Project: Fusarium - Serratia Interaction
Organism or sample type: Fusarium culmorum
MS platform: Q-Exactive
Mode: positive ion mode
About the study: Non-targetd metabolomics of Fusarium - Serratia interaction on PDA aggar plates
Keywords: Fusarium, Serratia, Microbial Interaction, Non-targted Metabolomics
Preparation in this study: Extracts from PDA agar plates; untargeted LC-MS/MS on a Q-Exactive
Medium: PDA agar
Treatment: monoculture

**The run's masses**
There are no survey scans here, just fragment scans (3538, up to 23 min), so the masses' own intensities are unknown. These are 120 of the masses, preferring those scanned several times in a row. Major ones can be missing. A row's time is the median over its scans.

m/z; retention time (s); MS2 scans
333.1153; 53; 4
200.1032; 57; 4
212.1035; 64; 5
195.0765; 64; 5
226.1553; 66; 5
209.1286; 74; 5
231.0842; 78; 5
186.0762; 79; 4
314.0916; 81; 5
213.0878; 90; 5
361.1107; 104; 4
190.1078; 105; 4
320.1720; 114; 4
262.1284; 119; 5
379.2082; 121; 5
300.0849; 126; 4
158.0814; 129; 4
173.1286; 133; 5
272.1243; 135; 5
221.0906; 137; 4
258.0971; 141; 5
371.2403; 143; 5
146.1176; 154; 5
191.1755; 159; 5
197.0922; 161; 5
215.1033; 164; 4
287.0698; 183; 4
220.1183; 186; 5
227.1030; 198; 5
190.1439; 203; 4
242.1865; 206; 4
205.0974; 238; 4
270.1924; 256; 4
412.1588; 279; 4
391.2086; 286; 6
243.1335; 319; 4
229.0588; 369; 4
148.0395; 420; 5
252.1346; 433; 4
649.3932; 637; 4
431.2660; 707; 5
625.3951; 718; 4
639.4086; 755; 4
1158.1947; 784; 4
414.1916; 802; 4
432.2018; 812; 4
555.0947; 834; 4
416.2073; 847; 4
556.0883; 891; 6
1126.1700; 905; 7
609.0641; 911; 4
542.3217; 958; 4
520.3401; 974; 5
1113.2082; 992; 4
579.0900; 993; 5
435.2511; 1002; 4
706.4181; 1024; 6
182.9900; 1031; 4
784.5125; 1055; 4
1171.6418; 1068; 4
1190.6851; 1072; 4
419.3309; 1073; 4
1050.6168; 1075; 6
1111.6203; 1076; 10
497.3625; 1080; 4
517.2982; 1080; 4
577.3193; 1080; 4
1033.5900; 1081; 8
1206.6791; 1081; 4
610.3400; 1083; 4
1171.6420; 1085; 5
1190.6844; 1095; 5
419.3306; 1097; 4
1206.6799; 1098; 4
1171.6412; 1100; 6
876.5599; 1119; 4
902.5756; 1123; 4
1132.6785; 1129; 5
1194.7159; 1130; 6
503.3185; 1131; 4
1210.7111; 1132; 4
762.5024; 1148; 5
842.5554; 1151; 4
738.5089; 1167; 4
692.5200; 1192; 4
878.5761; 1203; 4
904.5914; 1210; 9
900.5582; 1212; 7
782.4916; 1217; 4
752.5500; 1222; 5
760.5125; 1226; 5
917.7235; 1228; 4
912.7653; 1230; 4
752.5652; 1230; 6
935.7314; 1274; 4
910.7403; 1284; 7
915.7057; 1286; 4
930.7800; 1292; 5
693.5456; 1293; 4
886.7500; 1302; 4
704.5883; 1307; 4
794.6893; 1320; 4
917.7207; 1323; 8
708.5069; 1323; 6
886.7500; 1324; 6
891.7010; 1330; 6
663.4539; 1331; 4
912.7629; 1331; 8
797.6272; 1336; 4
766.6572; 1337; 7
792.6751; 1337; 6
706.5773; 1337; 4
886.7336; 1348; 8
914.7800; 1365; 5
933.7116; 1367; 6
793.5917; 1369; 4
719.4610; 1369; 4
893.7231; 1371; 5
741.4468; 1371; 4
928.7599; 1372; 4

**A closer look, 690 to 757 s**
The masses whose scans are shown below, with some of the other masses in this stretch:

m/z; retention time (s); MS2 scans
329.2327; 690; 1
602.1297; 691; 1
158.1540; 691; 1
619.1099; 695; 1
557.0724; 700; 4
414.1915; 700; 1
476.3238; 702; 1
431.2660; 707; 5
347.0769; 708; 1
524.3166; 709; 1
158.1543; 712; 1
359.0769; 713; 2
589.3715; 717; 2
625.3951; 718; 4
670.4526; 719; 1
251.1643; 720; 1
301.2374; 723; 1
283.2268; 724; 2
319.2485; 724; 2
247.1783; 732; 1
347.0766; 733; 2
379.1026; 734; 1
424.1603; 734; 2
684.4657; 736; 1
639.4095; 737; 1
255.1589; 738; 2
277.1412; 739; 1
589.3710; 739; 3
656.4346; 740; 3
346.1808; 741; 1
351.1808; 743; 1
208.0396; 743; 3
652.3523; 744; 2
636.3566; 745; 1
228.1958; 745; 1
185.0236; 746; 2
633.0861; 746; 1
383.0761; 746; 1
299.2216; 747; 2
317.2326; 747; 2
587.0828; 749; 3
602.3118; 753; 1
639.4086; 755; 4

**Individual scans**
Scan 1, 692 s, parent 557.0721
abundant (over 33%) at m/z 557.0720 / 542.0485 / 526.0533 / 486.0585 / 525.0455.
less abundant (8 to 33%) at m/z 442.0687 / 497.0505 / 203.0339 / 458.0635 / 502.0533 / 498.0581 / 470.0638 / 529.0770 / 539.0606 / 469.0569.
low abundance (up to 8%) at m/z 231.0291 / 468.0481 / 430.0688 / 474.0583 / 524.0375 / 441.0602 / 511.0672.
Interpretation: C29H17O12+; most likely C29H16O12 as [M+H]+. No structure assigned.
Peak assignments: 203.0339 C11H7O4+ | 231.0291 C12H7O5+ | 441.0602 C25H13O8+ (C4H4O4 lost) | 442.0687 C25H14O8+• | 458.0635 C25H14O9+• | 470.0638 C26H14O9+• | 486.0585 C26H14O10+• | 498.0581 C27H14O10+• | 502.0533 C26H14O11+• | 511.0672 C28H15O10+ (CH2O2 lost) | 529.0770 C28H17O11+ (CO lost) | 539.0606 C29H15O11+ (H2O lost) | 557.0720 precursor
Candidates for C29H16O12 [M+H]+, with the chance of each: Morakotin D, COc1cc(O)c2c(c1)C(=O)c1c(c(O)cc(O)c1-c1c(O)cc(O)c3c1C(=O)c1cc(O)cc(O)c1C3=O)C2=O (7%) | COc1c2c(cc(O)c1-c1c(O)cc3c(c1O)C(=O)c1c(O)cc(O)cc1C3=O)C(=O)c1cc(O)cc(O)c1C2=O (in silico) (6%) | COc1cc(O)c2c(c1-c1c(O)cc(O)c3c1C(=O)c1cc(O)cc(O)c1C3=O)C(=O)c1cc(O)cc(O)c1C2=O (in silico) (3%) | other (84%)

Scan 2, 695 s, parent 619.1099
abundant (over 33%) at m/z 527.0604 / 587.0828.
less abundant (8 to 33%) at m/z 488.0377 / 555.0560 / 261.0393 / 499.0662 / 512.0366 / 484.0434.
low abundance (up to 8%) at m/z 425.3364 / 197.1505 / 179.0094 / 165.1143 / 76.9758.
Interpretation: Losses from the precursor: CH4O to 587.0828. Formula candidates: C19H27N2O21+, score 0.11. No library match.

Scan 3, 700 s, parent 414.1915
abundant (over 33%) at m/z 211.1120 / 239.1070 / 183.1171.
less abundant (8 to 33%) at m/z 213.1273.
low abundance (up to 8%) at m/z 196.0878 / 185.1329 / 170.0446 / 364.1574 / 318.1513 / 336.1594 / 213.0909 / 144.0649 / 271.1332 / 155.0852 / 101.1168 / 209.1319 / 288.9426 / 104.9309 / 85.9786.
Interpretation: Composition C23H28NO6+; not identified further.
Peak assignments: 144.0649 C6H10NO3+ | 155.0852 C12H11+ | 170.0446 C7H8NO4+ | 183.1171 C14H15+ | 185.1329 C14H17+ | 211.1120 C15H15O+ | 213.0909 C14H13O2+ | 213.1273 C15H17O+ | 239.1070 C16H15O2+ (C7H13NO4 lost) | 271.1332 C17H19O3+ (C6H9NO3 lost) | 336.1594 C21H22NO3+ (C2H6O3 lost)

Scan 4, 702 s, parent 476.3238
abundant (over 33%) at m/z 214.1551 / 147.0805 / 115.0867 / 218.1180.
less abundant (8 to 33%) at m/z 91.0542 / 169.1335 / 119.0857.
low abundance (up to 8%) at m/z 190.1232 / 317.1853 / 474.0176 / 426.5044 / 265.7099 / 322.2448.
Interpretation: Tentative composition C25H42N5O4+.
Peak assignments: 91.0542 C7H7+ | 115.0867 C5H11N2O+ | 119.0857 C9H11+ | 147.0805 C10H11O+ | 169.1335 C9H17N2O+ | 190.1232 C12H16NO+ | 214.1551 C10H20N3O2+ | 218.1180 C13H16NO2+ | 317.1853 C18H25N2O3+ (C7H17N3O lost)

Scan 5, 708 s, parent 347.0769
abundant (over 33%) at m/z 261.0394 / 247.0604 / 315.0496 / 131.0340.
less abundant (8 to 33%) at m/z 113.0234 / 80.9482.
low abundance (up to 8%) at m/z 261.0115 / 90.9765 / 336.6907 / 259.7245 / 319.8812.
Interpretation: C17H15O8+; most likely C17H14O8 as [M+H]+. No structure assigned.
Peak assignments: 113.0234 C5H5O3+ | 131.0340 C5H7O4+ | 247.0604 C13H11O5+ (C4H4O3 lost) | 261.0394 C13H9O6+ (C4H6O2 lost) | 315.0496 C16H11O7+ (CH4O lost)

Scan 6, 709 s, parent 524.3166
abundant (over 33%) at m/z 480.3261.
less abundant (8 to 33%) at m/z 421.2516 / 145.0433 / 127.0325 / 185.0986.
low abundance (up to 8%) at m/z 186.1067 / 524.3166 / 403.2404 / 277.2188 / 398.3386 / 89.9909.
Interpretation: Losses from the precursor: CO2 to 480.3261. Formula candidates: C27H46N3O5S+, score 0.18. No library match.

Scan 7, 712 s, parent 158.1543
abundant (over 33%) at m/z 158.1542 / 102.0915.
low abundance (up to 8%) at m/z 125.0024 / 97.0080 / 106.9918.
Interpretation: C9H20NO+; most likely C9H19NO as [M+H]+. No structure assigned.
Peak assignments: 102.0915 C5H12NO+ (C4H8 lost) | 158.1542 precursor

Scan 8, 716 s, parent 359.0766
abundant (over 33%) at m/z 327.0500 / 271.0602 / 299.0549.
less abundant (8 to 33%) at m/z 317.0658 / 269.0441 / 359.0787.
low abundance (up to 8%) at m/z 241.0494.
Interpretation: Composition C18H15O8+; not identified further.
Peak assignments: 269.0441 C15H9O5+ (C3H6O3 lost) | 271.0602 C15H11O5+ (C3H4O3 lost) | 299.0549 C16H11O6+ (C2H4O2 lost) | 317.0658 C16H13O7+ (C2H2O lost) | 327.0500 C17H11O7+ (CH4O lost) | 359.0787 precursor

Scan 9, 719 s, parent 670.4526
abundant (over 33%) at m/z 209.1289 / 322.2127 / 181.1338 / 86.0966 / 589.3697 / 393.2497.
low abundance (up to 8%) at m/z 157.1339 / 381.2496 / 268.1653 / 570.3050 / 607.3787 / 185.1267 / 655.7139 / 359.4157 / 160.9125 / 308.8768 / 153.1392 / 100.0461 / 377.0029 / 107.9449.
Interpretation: Low-mass fragments fit 157.1339 C8H17N2O+, 86.0966 C5H12N+. No formula scored well. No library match.

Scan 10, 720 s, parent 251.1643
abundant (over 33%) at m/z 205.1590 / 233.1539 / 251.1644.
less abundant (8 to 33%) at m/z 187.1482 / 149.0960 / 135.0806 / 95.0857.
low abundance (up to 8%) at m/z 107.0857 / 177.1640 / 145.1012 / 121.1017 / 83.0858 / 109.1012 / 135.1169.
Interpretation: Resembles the [M+H]+ spectrum of a known compound (CC(C(=O)O)=C1CCC2(C)CCC(O)C(C)C2C1=O, m/z 267.1591); the precursor differs by -O. 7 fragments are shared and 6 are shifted. So [M+H]+ of C15H22O3. The scaffold is a hypothesis.
Peak assignments: 83.0858 C6H11+ (C9H12O3 lost) | 95.0857 C7H11+ (C8H12O3 lost) | 107.0857 C8H11+ (C7H12O3 lost) | 109.1012 C8H13+ (C7H10O3 lost) | 121.1017 C9H13+ (C6H10O3 lost) | 135.1169 C10H15+ (C5H8O3 lost) | 145.1012 C11H13+ (C4H10O3 lost) | 149.0960 C10H13O+ (C5H10O2 lost) | 177.1640 C13H21+ (C2H2O3 lost) | 187.1482 C14H19+ (CH2O2 + H2O lost) | 205.1590 C14H21O+ (CH2O2 lost) | 233.1539 C15H21O2+ (H2O lost) | 251.1644 precursor

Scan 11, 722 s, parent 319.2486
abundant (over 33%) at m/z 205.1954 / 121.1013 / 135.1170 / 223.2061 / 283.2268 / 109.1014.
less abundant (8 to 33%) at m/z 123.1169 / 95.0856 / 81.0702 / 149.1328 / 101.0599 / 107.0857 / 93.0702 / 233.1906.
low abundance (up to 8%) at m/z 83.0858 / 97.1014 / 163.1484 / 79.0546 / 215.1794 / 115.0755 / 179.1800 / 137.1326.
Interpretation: C17H35O5+; most likely C17H34O5 as [M+H]+. No structure assigned. Class: Fatty Acyls.
Peak assignments: 79.0546 C6H7+ | 81.0702 C6H9+ | 83.0858 C6H11+ | 93.0702 C7H9+ | 95.0856 C7H11+ | 97.1014 C7H13+ | 101.0599 C5H9O2+ | 107.0857 C8H11+ | 109.1014 C8H13+ | 115.0755 C6H11O2+ | 121.1013 C9H13+ | 123.1169 C9H15+ | 135.1170 C10H15+ | 149.1328 C11H17+ | 163.1484 C12H19+ | 205.1954 C15H25+ | 215.1794 C16H23+ | 223.2061 C15H27O+ | 233.1906 C16H25O+ | 283.2268 C17H31O3+ (2 H2O lost)

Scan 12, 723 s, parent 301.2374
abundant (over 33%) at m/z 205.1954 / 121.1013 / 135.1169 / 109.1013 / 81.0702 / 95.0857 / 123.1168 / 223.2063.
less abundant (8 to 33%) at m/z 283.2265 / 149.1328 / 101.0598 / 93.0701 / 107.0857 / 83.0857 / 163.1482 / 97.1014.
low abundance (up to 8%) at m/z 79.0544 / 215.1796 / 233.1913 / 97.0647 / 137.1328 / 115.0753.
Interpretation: Comes out with scan 11, and together they fit one molecule, C17H34O5, as [M+H]+ there and [M+H-H2O]+ here. So this ion is probably C17H33O4+.
Peak assignments: 79.0544 C6H7+ | 81.0702 C6H9+ | 83.0857 C6H11+ | 93.0701 C7H9+ | 95.0857 C7H11+ | 97.1014 C7H13+ | 107.0857 C8H11+ | 109.1013 C8H13+ (C9H20O4 lost) | 121.1013 C9H13+ | 123.1168 C9H15+ (C8H18O4 lost) | 135.1169 C10H15+ | 137.1328 C10H17+ (C7H16O4 lost) | 149.1328 C11H17+ | 163.1482 C12H19+ | 205.1954 C15H25+ | 223.2063 C15H27O+ (C2H6O3 lost)

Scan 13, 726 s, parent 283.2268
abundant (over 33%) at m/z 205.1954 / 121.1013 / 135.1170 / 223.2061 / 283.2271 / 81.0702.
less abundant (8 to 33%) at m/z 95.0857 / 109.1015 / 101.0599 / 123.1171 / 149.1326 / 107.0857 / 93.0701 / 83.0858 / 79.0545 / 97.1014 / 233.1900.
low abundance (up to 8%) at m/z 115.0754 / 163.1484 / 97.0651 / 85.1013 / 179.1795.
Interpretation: Elutes with scan 11, and together they fit one molecule, C17H34O5, as [M+H]+ there and [M+H-2H2O]+ here. The ion is then C17H31O3+.
Peak assignments: 79.0545 C6H7+ | 81.0702 C6H9+ | 83.0858 C6H11+ | 85.1013 C6H13+ (C11H18O3 lost) | 93.0701 C7H9+ (C10H22O3 lost) | 95.0857 C7H11+ (C10H20O3 lost) | 97.0651 C6H9O+ (C11H22O2 lost) | 97.1014 C7H13+ (C10H18O3 lost) | 101.0599 C5H9O2+ (C12H22O lost) | 107.0857 C8H11+ (C9H20O3 lost) | 109.1015 C8H13+ (C9H18O3 lost) | 115.0754 C6H11O2+ (C11H20O lost) | 121.1013 C9H13+ (C8H18O3 lost) | 123.1171 C9H15+ (C8H16O3 lost) | 135.1170 C10H15+ (C7H16O3 lost) | 149.1326 C11H17+ (C6H14O3 lost) | 163.1484 C12H19+ (C5H12O3 lost) | 179.1795 C13H23+ (C4H8O3 lost) | 205.1954 C15H25+ (C2H6O3 lost) | 223.2061 C15H27O+ (C2H4O2 lost) | 233.1900 C16H25O+ | 283.2271 precursor

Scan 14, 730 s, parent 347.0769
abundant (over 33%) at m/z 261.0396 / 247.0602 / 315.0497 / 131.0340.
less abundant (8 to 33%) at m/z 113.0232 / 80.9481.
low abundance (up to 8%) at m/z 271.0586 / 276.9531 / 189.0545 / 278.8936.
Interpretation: Tentative composition C17H15O8+.
Peak assignments: 113.0232 C5H5O3+ | 131.0340 C5H7O4+ | 247.0602 C13H11O5+ (C4H4O3 lost) | 261.0396 C13H9O6+ (C4H6O2 lost) | 315.0497 C16H11O7+ (CH4O lost)

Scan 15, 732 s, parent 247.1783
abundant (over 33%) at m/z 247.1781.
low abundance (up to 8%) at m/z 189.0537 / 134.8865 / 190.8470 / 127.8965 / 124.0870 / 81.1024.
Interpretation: Composition C13H24N2NaO+; not identified further. Another ion of the same compound would help confirm this.

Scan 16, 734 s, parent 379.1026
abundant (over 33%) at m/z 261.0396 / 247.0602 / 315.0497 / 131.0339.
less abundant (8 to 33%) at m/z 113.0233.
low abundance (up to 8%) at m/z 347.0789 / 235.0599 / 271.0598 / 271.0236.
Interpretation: Tentative composition C18H19O9+.
Peak assignments: 113.0233 C5H5O3+ | 131.0339 C5H7O4+ | 247.0602 C13H11O5+ (C5H8O4 lost) | 261.0396 C13H9O6+ (C5H10O3 lost) | 315.0497 C16H11O7+

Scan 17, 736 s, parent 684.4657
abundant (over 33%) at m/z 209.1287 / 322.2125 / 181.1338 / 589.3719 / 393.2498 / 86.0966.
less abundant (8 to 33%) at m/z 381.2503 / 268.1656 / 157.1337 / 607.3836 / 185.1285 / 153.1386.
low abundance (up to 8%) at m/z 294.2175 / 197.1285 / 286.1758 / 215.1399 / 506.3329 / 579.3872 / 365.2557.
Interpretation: Low-mass fragments fit 157.1337 C8H17N2O+, 153.1386 C9H17N2+, 86.0966 C5H12N+. No formula scored well. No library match.

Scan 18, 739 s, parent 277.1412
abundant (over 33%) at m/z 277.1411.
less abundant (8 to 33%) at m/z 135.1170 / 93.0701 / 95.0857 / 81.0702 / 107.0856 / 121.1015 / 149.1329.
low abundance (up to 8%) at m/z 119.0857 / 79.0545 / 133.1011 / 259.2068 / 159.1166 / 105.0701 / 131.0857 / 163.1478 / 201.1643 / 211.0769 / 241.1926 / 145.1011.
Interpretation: C14H22NaO4+; most likely C14H22O4 as [M+Na]+. No structure assigned.
Peak assignments: 79.0545 C6H7+ (C8H15NaO4 lost) | 81.0702 C6H9+ (C8H13NaO4 lost) | 93.0701 C7H9+ (C7H13NaO4 lost) | 95.0857 C7H11+ (C7H11NaO4 lost) | 105.0701 C8H9+ (C6H13NaO4 lost) | 107.0856 C8H11+ (C6H11NaO4 lost) | 119.0857 C9H11+ (C5H11NaO4 lost) | 121.1015 C9H13+ (C5H9NaO4 lost) | 131.0857 C10H11+ | 133.1011 C10H13+ (C4H9NaO4 lost) | 135.1170 C10H15+ (C4H7NaO4 lost) | 145.1011 C11H13+ | 149.1329 C11H17+ (C3H5NaO4 lost) | 159.1166 C12H15+ | 163.1478 C12H19+ (C2H3NaO4 lost) | 277.1411 precursor

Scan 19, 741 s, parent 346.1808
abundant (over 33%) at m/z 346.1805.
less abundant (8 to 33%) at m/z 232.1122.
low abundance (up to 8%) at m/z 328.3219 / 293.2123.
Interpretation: Tentative composition C23H24NO2+.
Peak assignments: 232.1122 C17H14N+ (C6H10O2 lost) | 346.1805 precursor

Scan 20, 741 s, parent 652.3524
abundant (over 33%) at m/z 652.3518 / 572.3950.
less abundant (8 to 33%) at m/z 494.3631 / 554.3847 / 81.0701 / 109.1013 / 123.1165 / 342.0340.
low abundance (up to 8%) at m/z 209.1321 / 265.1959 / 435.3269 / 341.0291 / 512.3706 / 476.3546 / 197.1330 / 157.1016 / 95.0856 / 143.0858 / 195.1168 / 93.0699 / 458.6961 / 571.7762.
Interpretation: Losses from the precursor: SO3 to 572.3950. Low-mass fragments fit 157.1016 C12H13+, 123.1165 C9H15+, 109.1013 C8H13+, 81.0701 C6H9+. Formula candidates: C34H54NO9S+, score 0.49. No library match.

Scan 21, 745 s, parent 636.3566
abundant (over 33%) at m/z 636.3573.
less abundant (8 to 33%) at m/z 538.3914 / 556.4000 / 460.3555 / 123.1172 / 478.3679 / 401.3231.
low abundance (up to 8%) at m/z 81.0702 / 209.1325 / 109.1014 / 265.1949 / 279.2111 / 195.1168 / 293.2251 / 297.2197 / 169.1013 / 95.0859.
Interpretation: Losses from the precursor: SO3 to 556.4000. Formula candidates: C34H54NO8S+, score 0.58. Top candidate: [M+H]+ of C34H53NO8S. Under C34H54NO8S+: assigned product ions: 556.4000 C34H54NO5+, 538.3914 C34H52NO4+, 478.3679 C32H48NO2+, 401.3231 C27H45S+, 293.2251 C22H29+, 279.2111 C21H27+, 265.1949 C20H25+, 209.1325 C16H17+, 195.1168 C15H15+, 169.1013 C13H13+, 123.1172 C9H15+, 109.1014 C8H13+, 95.0859 C7H11+, 81.0702 C6H9+. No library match.

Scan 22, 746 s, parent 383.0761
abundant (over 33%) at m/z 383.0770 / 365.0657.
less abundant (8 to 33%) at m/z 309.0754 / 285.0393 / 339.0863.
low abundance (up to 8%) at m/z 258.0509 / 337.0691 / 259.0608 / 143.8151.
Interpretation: Tentative composition C20H15O8+.
Peak assignments: 259.0608 C14H11O5+ (C6H4O3 lost) | 285.0393 C15H9O6+ (C5H6O2 lost) | 309.0754 C18H13O5+ (C2H2O3 lost) | 337.0691 C19H13O6+ (CH2O2 lost) | 339.0863 C19H15O6+ (CO2 lost) | 365.0657 C20H13O7+ (H2O lost) | 383.0770 precursor

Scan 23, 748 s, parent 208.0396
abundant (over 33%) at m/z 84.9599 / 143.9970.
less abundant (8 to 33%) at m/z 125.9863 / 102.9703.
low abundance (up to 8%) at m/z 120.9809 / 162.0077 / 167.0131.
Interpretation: Likely calcium adduct ion: CaC7H10N3O2+.

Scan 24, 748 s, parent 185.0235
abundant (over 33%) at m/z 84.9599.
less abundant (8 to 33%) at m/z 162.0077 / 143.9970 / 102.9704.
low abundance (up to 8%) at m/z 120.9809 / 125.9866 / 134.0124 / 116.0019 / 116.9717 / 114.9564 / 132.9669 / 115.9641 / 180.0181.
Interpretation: Likely calcium adduct ion: CaC5H9N2O3+.

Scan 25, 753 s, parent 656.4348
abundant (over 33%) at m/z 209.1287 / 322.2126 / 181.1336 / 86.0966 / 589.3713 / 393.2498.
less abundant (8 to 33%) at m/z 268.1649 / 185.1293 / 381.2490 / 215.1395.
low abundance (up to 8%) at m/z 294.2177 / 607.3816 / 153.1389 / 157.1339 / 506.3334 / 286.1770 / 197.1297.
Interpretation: C31H58N7O8+; most likely C31H54N6O8 as [M+NH4]+. No structure assigned.
Peak assignments: 86.0966 C5H12N+ | 153.1389 C9H17N2+ | 157.1339 C8H17N2O+ | 181.1336 C10H17N2O+ | 185.1293 C9H17N2O2+ | 209.1287 C11H17N2O2+ | 215.1395 C10H19N2O3+ | 268.1649 C13H22N3O3+ | 294.2177 C16H28N3O2+ | 322.2126 C17H28N3O3+ | 506.3334 C26H44N5O5+ (C5H14N2O3 lost) | 589.3713 C30H49N6O6+ | 607.3816 C30H51N6O7+

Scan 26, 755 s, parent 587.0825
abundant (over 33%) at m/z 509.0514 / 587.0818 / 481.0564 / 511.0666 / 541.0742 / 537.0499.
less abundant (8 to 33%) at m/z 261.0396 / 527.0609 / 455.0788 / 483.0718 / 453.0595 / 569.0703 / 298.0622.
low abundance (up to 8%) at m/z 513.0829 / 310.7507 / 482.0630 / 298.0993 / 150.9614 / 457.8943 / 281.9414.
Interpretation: C30H19O13+; most likely C30H18O13 as [M+H]+. No structure assigned.
Peak assignments: 261.0396 C13H9O6+ | 455.0788 C26H15O8+ (C4H4O5 lost) | 483.0718 C27H15O9+ (C3H4O4 lost) | 511.0666 C28H15O10+ (C2H4O3 lost) | 513.0829 C28H17O10+ (C2H2O3 lost) | 527.0609 C28H15O11+ (C2H4O2 lost) | 541.0742 C29H17O11+ (CH2O2 lost) | 569.0703 C30H17O12+ (H2O lost) | 587.0818 precursor

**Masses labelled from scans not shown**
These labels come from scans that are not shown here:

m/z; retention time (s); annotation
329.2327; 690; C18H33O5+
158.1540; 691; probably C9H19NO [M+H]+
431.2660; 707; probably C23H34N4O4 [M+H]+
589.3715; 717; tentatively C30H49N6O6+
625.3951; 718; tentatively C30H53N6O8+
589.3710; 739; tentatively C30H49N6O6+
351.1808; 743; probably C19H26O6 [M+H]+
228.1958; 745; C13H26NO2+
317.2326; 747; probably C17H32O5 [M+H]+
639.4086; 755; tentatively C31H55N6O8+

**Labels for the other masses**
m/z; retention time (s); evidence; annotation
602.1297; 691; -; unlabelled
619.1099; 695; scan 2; unlabelled
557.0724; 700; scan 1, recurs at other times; probably C29H16O12 [M+H]+ (perhaps background, or a peak's tail)
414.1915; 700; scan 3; C23H28NO6+
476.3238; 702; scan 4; tentatively C25H42N5O4+
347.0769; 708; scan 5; probably C17H14O8 [M+H]+
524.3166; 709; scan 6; unlabelled
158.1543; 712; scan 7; probably C9H19NO [M+H]+
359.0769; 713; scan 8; C18H15O8+
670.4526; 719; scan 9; unlabelled
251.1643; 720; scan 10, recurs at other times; probably C15H22O3 [M+H]+ (perhaps background, or a peak's tail)
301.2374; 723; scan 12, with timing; probably [M+H-H2O]+ of the molecule that gives 319.2485 (C17H34O5)
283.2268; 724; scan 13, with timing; probably [M+H-2H2O]+ of the molecule that gives 319.2485 (C17H34O5)
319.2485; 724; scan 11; probably C17H34O5 [M+H]+
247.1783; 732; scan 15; probably C13H24N2NaO+
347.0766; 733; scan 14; tentatively C17H15O8+
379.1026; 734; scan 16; tentatively C18H19O9+
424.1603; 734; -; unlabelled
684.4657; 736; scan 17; unlabelled
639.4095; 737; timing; probably [M+H]+ of the molecule that gives 656.4346 (C31H54N6O8)
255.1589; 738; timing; probably [M+H]+ of the molecule that gives 277.1412 (C14H22O4)
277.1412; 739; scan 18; probably C14H22O4 [M+Na]+
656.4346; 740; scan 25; probably C31H54N6O8 [M+NH4]+
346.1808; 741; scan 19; tentatively C23H24NO2+
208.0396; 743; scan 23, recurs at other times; probably a calcium adduct ion (perhaps background, or a peak's tail)
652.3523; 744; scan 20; unlabelled
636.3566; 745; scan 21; unlabelled
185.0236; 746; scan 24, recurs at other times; probably a calcium adduct ion (perhaps background, or a peak's tail)
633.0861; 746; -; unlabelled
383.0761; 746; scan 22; tentatively C20H15O8+
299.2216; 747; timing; probably [M+H-H2O]+ of the molecule that gives 317.2326 (C17H32O5)
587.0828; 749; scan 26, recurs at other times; probably C30H18O13 [M+H]+ (perhaps background, or a peak's tail)
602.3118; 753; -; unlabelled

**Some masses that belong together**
- At 724 s, 3 masses probably come from one molecule, C17H34O5: 319.2485 [M+H]+, 301.2374 [M+H-H2O]+ and 283.2268 [M+H-2H2O]+.
- At 739 s, 2 masses probably come from one molecule, C14H22O4: 277.1412 [M+Na]+ and 255.1589 [M+H]+.
- At 740 s, 2 masses probably come from one molecule, C31H54N6O8: 656.4346 [M+NH4]+ and 639.4095 [M+H]+.
- At 747 s, 2 masses probably come from one molecule, C17H32O5: 317.2326 [M+H]+ and 299.2216 [M+H-H2O]+.